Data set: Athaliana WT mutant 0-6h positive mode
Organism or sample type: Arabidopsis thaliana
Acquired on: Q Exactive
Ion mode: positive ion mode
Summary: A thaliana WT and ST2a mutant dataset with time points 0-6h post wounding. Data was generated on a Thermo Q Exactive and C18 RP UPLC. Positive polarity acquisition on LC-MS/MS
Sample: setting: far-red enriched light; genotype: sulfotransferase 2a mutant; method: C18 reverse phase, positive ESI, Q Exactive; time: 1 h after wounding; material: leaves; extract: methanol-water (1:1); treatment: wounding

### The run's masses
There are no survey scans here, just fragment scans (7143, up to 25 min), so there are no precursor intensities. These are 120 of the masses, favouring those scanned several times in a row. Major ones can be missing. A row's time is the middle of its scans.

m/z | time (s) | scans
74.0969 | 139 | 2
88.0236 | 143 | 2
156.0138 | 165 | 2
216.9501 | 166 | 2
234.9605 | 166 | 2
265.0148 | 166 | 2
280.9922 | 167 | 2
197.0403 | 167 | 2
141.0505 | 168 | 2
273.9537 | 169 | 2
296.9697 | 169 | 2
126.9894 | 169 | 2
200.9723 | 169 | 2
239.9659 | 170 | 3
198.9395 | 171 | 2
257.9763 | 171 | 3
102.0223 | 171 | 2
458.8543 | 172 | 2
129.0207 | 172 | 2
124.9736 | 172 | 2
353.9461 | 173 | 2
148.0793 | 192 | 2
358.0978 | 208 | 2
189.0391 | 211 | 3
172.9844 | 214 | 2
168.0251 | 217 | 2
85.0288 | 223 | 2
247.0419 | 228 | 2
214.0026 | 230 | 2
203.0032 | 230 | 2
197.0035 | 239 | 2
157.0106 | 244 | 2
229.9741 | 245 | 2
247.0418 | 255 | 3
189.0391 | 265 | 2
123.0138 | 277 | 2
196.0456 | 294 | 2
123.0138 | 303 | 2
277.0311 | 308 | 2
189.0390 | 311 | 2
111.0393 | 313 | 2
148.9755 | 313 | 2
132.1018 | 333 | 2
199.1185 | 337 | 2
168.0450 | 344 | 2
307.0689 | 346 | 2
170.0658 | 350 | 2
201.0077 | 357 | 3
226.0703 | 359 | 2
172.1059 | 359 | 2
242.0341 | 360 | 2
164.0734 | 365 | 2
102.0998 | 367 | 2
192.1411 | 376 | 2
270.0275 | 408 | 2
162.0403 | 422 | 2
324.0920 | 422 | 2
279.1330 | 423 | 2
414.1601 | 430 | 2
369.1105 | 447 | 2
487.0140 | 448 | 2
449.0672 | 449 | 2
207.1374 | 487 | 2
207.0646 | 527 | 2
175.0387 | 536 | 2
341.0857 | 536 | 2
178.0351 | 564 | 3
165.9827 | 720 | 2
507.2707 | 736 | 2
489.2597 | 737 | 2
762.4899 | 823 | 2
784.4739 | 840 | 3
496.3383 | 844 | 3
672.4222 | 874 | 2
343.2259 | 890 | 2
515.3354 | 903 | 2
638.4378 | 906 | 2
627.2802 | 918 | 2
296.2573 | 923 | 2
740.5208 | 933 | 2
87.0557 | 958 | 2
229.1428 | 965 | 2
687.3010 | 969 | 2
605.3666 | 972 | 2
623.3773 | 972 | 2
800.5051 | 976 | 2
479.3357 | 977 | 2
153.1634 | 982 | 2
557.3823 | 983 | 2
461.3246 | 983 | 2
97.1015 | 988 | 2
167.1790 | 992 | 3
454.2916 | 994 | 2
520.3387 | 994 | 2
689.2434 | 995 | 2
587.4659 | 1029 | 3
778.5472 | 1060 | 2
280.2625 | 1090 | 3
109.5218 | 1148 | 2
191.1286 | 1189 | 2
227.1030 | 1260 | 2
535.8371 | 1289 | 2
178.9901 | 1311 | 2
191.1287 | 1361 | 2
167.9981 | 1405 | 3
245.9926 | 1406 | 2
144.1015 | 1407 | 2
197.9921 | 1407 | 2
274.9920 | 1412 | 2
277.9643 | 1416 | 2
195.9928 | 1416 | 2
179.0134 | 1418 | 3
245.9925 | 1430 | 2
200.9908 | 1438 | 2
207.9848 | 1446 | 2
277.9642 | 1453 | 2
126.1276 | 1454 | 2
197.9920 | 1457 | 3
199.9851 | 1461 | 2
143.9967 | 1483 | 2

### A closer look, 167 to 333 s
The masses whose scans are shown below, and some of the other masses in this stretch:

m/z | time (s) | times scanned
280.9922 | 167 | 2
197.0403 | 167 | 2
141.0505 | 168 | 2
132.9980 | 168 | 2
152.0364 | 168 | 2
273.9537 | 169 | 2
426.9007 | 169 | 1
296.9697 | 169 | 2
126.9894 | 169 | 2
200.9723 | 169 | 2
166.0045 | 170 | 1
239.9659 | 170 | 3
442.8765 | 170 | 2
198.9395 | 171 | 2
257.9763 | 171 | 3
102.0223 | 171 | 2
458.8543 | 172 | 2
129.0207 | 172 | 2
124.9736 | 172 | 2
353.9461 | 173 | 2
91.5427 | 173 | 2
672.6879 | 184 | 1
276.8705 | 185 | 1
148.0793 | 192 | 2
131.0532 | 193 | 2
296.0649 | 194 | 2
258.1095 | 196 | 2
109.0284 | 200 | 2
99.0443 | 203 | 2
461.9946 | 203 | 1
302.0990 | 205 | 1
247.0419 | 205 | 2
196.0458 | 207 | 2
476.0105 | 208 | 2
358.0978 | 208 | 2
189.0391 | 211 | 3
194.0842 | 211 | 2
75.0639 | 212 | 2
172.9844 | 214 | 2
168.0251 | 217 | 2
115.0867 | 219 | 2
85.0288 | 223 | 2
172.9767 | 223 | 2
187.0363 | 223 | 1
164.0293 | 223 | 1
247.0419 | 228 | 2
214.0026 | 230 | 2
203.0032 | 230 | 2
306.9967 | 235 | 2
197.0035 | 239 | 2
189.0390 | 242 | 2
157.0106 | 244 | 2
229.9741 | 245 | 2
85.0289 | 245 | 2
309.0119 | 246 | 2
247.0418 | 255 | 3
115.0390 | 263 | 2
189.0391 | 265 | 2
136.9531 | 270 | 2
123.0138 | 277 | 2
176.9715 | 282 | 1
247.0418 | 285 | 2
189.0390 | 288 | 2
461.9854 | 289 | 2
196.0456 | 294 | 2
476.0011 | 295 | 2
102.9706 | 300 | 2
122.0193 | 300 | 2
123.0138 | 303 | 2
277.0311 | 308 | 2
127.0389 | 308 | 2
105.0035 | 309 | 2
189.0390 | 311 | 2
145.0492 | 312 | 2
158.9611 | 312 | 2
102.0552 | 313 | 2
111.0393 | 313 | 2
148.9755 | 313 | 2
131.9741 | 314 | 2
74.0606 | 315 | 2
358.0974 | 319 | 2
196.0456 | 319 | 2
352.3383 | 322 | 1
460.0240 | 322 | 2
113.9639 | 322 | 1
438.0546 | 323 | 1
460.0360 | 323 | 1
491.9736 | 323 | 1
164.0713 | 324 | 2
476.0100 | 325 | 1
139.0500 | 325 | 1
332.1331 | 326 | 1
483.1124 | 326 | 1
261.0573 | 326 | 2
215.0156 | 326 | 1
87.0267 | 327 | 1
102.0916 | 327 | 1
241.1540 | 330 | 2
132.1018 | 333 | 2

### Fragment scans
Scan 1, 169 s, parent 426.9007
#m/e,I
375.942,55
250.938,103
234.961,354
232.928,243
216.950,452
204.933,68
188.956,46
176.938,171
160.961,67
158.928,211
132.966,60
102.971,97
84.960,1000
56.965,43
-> Likely inorganic or metal-containing ion.

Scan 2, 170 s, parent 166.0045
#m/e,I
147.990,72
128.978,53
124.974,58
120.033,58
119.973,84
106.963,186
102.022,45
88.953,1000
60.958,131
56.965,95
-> Likely inorganic or metal-containing ion.

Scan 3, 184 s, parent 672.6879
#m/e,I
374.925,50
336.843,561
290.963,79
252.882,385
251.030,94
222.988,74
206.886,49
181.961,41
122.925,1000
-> Likely inorganic or metal-containing ion.

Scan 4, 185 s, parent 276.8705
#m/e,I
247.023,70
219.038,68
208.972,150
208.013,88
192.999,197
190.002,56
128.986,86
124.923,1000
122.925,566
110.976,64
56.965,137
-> Likely inorganic or metal-containing ion.

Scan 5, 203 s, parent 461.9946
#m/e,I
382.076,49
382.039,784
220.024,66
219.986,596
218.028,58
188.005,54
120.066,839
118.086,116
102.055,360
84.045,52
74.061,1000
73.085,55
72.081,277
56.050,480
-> Precursor loses SO3 to 382.039. [M+K]+ of C11H21NO10S3; a weak lead is Glucoiberin, C[S+]([O-])CCCC(=NOS(=O)(=O)O)SC1OC(CO)C(O)C(O)C1O or something close to it.
Ranked candidates for C11H21NO10S3 [M+K]+: Glucoiberin, C[S+]([O-])CCCC(=NOS(=O)(=O)O)SC1OC(CO)C(O)C(O)C1O (0.25); something else (0.75)

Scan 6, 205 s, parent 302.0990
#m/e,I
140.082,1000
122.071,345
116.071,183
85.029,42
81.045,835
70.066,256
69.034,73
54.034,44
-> Fragments with one fitting formula: 140.082 C6H10N3O+, 122.071 C6H8N3+, 116.071 C5H10NO2+, 81.045 C4H5N2+, 70.066 C4H8N+. Candidate ion formulas, none certain: C12H12N7O3+, score 0.19. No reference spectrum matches.

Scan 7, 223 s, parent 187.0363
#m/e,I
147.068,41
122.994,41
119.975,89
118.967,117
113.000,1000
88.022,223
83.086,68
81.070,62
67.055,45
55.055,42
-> Candidate ion formulas, none certain: C4H12O6P+, score 0.23. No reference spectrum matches.

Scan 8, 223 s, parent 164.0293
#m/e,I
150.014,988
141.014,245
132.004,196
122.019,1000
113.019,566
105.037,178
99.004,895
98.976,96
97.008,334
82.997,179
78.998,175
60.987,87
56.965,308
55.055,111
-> Precursor loses CH4O to 132.004, C2H2O to 122.019. No formula scored well. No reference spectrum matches.

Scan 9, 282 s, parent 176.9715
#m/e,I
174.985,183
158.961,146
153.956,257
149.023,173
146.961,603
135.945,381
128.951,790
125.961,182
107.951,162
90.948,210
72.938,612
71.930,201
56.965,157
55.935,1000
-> Likely inorganic or metal-containing ion.

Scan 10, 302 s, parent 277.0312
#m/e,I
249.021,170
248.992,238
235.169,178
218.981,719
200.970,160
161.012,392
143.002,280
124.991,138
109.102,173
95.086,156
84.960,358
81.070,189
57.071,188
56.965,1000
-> Tentative composition C11H10NaO7+. Another ion of the same compound would help confirm this. Much of the strong signal is not assigned to this ion.

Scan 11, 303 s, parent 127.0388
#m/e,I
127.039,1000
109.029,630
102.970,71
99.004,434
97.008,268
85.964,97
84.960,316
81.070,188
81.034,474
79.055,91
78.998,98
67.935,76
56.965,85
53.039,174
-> Precursor loses H2O to 109.029, CH2O2 to 81.034, C2H2O3 to 53.039. Composition C6H7O3+; not identified further.

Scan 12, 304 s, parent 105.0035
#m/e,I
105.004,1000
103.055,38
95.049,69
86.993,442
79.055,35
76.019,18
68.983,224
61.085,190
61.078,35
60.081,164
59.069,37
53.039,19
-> Precursor loses H2O to 86.993, 2 H2O to 68.983. No formula scored well. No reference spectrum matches.

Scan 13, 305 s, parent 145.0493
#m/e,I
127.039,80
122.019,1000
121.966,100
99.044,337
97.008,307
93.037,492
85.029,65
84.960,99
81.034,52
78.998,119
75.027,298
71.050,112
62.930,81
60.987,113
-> Precursor loses CH2O2 to 99.044, C2H2O3 to 71.050. Composition C6H9O4+; not identified further. Much of the strong signal is not assigned to this ion.

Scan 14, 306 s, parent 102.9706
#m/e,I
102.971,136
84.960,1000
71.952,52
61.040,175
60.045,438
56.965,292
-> Reads as calcium adduct ion (CaC2H2NNa+).

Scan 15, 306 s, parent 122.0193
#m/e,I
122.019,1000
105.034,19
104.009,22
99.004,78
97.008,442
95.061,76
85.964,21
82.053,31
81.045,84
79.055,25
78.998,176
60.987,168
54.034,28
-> No formula scored well. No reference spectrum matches.

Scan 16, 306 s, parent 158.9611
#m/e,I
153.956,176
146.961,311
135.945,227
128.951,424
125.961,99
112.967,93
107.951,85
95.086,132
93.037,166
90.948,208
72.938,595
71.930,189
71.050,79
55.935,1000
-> Likely inorganic or metal-containing ion.

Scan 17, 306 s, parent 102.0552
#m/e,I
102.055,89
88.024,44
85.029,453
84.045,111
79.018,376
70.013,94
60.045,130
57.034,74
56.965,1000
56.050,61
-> Precursor loses NH3 to 85.029, H2O to 84.045, C2H2O to 60.045. Tentative composition C4H8NO2+. Much of the strong signal is not assigned to this ion.

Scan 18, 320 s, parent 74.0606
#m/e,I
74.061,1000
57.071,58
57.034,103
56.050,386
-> Precursor loses NH3 to 57.034, H2O to 56.050. Tentative composition C3H8NO+.
Ranked candidates for C3H7NO [M+H]+: 2-aminoprop-2-en-1-ol, C=C(N)CO (0.15); N-Methylacetamide, CNC(C)=O (0.11); Propanamide, CCC(N)=O (0.09); 3-aminoprop-2-en-1-ol, NC=CCO (0.08); Aminoacetone, CC(=O)CN (0.07); something else (0.50)

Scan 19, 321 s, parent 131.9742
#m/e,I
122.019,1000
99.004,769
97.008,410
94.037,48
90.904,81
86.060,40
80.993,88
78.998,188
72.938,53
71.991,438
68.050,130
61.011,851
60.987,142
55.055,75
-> No formula scored well. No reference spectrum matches.

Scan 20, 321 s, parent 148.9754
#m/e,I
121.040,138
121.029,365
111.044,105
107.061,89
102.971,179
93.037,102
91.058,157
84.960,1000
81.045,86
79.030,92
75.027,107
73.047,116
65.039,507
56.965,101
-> Precursor loses CH2O2 to 102.971, CH2O2 + H2O to 84.960. No formula scored well. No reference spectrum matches.

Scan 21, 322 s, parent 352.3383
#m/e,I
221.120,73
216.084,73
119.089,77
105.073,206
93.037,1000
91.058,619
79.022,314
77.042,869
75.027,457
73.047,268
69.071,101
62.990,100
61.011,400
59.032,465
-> Fragments with one fitting formula: 69.071 C5H9+. No formula scored well. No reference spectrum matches.

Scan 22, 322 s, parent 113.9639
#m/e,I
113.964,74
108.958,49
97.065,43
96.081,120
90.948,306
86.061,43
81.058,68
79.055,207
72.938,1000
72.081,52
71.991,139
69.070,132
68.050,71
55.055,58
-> Reads as iron adduct ion (FeC2H4NO+).

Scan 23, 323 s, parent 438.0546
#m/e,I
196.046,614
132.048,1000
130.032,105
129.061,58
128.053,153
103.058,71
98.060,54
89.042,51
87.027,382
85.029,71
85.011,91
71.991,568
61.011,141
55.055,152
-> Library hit: Glucoraphanin; C12H23NO10S3; [M+H]+; N(OS(=O)(=O)O)=C(CCCCS(C)=O)SC1OC(CO)C(O)C(O)C1O. (Organic oxygen compounds > Organooxygen compounds)

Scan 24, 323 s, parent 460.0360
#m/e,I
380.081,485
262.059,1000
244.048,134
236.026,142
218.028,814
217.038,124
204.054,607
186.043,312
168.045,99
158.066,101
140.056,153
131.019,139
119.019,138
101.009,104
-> Appears at about the same time as scan 23, and together they fit one molecule, C12H23NO10S3, as [M+H]+ there and [M+Na]+ here. Precursor loses SO3 to 380.081. Likely Glucoraphanin, C[S+]([O-])CCCCC(=NOS(=O)(=O)O)SC1OC(CO)C(O)C(O)C1O or a close isomer (C12H23NO10S3, [M+Na]+).
Ranked candidates for C12H23NO10S3 [M+Na]+: Glucoraphanin, C[S+]([O-])CCCCC(=NOS(=O)(=O)O)SC1OC(CO)C(O)C(O)C1O (0.26); something else (0.74)

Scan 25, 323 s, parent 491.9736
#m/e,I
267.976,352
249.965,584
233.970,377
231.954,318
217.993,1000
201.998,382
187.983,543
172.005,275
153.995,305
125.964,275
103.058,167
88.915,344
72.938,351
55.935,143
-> Likely inorganic or metal-containing ion.

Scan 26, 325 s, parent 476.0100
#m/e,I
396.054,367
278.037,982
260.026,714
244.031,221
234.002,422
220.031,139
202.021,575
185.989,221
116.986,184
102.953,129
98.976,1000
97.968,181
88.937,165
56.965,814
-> Appears at about the same time as scan 23, and together they fit one molecule, C12H23NO10S3, as [M+H]+ there and [M+K]+ here. Precursor loses SO3 to 396.054. [M+K]+ of C12H23NO10S3; a weak lead is Glucoraphanin, C[S+]([O-])CCCCC(=NOS(=O)(=O)O)SC1OC(CO)C(O)C(O)C1O or something close to it.
Ranked candidates for C12H23NO10S3 [M+K]+: Glucoraphanin, C[S+]([O-])CCCCC(=NOS(=O)(=O)O)SC1OC(CO)C(O)C(O)C1O (0.14); something else (0.86)

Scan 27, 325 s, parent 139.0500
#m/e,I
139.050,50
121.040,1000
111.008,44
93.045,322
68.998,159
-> Precursor loses H2O to 121.040, CH2O2 to 93.045. [M+H]+ of C6H6N2O2; a weak lead is Urocanic acid, O=C(O)C=Cc1cnc[nH]1 or something close to it.
Ranked candidates for C6H6N2O2 [M+H]+: Urocanic acid, O=C(O)C=Cc1cnc[nH]1 (0.35); 2-(1H-pyrimidin-6-ylidene)acetic acid, O=C(O)C=C1C=CN=CN1 (0.08); something else (0.57)

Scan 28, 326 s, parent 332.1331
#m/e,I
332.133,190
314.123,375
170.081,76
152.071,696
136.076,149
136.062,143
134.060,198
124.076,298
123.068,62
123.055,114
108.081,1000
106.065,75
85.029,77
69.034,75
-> Precursor loses C6H12O6 to 152.071. [M+H]+ of C14H21NO8; a weak lead is Pyridoxine + O-Hex, Cc1ncc(COC2OC(CO)C(O)C(O)C2O)c(CO)c1O or something close to it. Class: Pyridines and derivatives.
Ranked candidates for C14H21NO8 [M+H]+: Pyridoxine + O-Hex, Cc1ncc(COC2OC(CO)C(O)C(O)C2O)c(CO)c1O (0.12); Cc1ncc(COCC2OC(O)C(O)C(O)C2O)c(CO)c1O (0.06); Cc1ncc(COC2(CO)OC(CO)C(O)C2O)c(CO)c1O (0.04); something else (0.78)

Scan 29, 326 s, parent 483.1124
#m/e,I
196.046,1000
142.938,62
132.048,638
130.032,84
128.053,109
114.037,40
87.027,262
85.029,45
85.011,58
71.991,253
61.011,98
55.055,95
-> [M+NH4]+ of C14H27NO10S3; a weak lead is (Methylsulfinyl)hexyl glucosinolate, C[S+]([O-])CCCCCCC(=NOS(=O)(=O)O)SC1OC(CO)C(O)C(O)C1O or something close to it. Class: Organooxygen compounds.
Ranked candidates for C14H27NO10S3 [M+NH4]+: (Methylsulfinyl)hexyl glucosinolate, C[S+]([O-])CCCCCCC(=NOS(=O)(=O)O)SC1OC(CO)C(O)C(O)C1O (0.15); something else (0.85)

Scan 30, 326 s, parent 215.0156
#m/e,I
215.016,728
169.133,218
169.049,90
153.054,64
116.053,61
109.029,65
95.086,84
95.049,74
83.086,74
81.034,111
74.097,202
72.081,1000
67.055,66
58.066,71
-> Tentative composition C6H8NaO7+. Another ion of the same compound would help confirm this. Much of the strong signal is not assigned to this ion.

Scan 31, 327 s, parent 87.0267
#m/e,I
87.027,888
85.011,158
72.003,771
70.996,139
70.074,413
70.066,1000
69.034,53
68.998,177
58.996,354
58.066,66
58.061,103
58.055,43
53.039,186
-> Precursor loses C2H4 to 58.996, H2S to 53.039. Fragments with one fitting formula: 53.039 C4H5+. No formula scored well. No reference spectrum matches.

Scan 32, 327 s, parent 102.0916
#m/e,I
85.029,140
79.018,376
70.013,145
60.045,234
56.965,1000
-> Precursor loses C3H6 to 60.045. Tentative composition C5H12NO+. Another ion of the same compound would help confirm this. Much of the strong signal is not assigned to this ion.

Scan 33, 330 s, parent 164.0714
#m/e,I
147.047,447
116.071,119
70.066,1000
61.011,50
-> Fragments with one fitting formula: 70.066 C4H8N+. No formula scored well. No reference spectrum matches.

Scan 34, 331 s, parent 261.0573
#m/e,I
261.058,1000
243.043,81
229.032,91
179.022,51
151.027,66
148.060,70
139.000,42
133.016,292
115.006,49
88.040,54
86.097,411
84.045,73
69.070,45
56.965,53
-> Reads as calcium adduct ion (CaC8H17N2O3S+).

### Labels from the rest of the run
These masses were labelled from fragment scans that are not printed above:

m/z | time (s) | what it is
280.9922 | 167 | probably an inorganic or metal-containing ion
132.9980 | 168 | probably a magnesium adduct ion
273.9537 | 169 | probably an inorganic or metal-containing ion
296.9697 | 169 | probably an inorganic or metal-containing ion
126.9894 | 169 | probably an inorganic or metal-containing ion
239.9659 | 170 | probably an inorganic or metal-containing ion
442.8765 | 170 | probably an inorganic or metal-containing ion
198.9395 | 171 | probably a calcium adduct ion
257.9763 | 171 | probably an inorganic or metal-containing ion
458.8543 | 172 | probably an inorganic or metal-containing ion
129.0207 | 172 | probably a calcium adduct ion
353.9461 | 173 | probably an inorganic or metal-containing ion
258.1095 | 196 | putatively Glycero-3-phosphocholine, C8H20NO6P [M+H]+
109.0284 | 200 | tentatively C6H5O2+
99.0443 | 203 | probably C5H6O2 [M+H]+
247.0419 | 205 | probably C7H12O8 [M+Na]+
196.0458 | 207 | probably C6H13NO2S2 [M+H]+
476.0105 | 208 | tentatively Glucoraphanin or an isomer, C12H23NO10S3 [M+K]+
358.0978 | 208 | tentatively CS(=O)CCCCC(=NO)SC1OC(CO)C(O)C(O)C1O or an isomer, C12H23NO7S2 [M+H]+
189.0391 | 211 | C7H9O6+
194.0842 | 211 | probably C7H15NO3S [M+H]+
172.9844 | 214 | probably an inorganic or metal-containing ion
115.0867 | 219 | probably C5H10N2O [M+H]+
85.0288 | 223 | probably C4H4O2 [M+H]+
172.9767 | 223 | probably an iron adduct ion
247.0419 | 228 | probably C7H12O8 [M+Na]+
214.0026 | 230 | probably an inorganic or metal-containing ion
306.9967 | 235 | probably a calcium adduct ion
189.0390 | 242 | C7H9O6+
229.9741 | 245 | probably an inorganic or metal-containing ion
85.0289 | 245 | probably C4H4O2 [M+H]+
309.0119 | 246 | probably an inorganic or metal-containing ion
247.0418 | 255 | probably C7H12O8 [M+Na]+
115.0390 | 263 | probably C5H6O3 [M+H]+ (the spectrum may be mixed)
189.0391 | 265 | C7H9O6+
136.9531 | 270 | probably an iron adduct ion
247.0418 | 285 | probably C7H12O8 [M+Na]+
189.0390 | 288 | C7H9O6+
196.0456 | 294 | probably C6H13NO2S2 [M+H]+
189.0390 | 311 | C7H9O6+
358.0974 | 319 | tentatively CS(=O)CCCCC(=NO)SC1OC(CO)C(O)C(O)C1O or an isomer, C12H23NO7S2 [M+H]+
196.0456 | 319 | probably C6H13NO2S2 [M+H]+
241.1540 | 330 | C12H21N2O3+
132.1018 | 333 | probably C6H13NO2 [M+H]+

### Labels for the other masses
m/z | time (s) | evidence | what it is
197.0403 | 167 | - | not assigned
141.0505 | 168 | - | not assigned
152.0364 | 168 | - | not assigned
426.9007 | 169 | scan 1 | probably an inorganic or metal-containing ion
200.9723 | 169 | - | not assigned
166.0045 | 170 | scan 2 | probably an inorganic or metal-containing ion
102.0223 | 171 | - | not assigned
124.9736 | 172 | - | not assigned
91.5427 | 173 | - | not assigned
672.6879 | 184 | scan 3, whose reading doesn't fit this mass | not assigned
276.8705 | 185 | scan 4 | probably an inorganic or metal-containing ion
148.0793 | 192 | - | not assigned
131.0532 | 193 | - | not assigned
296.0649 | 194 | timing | probably [M+K]+ of the molecule that gives 258.1095 (putatively Glycero-3-phosphocholine)
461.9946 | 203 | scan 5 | tentatively Glucoiberin or an isomer, C11H21NO10S3 [M+K]+
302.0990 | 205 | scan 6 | not assigned
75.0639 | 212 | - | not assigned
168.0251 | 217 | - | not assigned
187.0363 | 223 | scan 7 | not assigned
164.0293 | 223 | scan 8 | not assigned
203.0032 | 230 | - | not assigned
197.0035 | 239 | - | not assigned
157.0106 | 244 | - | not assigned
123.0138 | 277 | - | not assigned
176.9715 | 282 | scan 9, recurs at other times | probably an inorganic or metal-containing ion (perhaps background, or a peak's tail)
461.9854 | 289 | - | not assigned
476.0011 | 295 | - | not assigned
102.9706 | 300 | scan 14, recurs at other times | probably a calcium adduct ion (perhaps background, or a peak's tail)
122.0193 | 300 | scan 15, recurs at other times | not assigned (perhaps background, or a peak's tail)
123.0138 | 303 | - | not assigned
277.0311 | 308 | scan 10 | tentatively C11H10NaO7+ (the spectrum may be mixed)
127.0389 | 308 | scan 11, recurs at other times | probably C6H7O3+ (perhaps background, or a peak's tail)
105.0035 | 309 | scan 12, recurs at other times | not assigned (perhaps background, or a peak's tail)
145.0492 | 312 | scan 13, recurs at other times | probably C6H9O4+ (the spectrum may be mixed) (perhaps background, or a peak's tail)
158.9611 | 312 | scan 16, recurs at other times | probably an inorganic or metal-containing ion (perhaps background, or a peak's tail)
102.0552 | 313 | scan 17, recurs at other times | tentatively C4H8NO2+ (the spectrum may be mixed) (perhaps background, or a peak's tail)
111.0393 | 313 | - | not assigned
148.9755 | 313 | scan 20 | not assigned
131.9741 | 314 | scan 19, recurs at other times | not assigned (perhaps background, or a peak's tail)
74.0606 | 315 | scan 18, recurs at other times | tentatively C3H8NO+ (perhaps background, or a peak's tail)
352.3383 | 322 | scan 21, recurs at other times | not assigned (perhaps background, or a peak's tail)
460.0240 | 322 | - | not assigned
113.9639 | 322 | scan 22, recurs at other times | probably an iron adduct ion (perhaps background, or a peak's tail)
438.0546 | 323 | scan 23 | putatively Glucoraphanin, C12H23NO10S3 [M+H]+
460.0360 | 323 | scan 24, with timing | probably [M+Na]+ of the molecule that gives 438.0546 (putatively Glucoraphanin)
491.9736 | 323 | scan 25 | probably an inorganic or metal-containing ion
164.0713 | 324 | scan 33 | not assigned
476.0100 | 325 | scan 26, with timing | probably [M+K]+ of the molecule that gives 438.0546 (putatively Glucoraphanin)
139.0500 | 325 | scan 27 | tentatively Urocanic acid or an isomer, C6H6N2O2 [M+H]+
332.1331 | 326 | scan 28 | tentatively Pyridoxine + O-Hex or an isomer, C14H21NO8 [M+H]+
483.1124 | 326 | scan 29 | tentatively (Methylsulfinyl)hexyl glucosinolate or an isomer, C14H27NO10S3 [M+NH4]+
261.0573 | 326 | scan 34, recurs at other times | probably a calcium adduct ion (perhaps background, or a peak's tail)
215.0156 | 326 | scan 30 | tentatively C6H8NaO7+ (the spectrum may be mixed)
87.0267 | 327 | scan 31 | not assigned
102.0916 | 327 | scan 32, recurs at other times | tentatively C5H12NO+ (the spectrum may be mixed) (perhaps background, or a peak's tail)

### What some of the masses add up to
- At 196 s, 2 masses probably come from one molecule, putatively Glycero-3-phosphocholine (C8H20NO6P): 258.1095 [M+H]+ and 296.0649 [M+K]+.
- At 323 s, 3 masses probably come from one molecule, putatively Glucoraphanin (C12H23NO10S3): 438.0546 [M+H]+, 460.0360 [M+Na]+ and 476.0100 [M+K]+.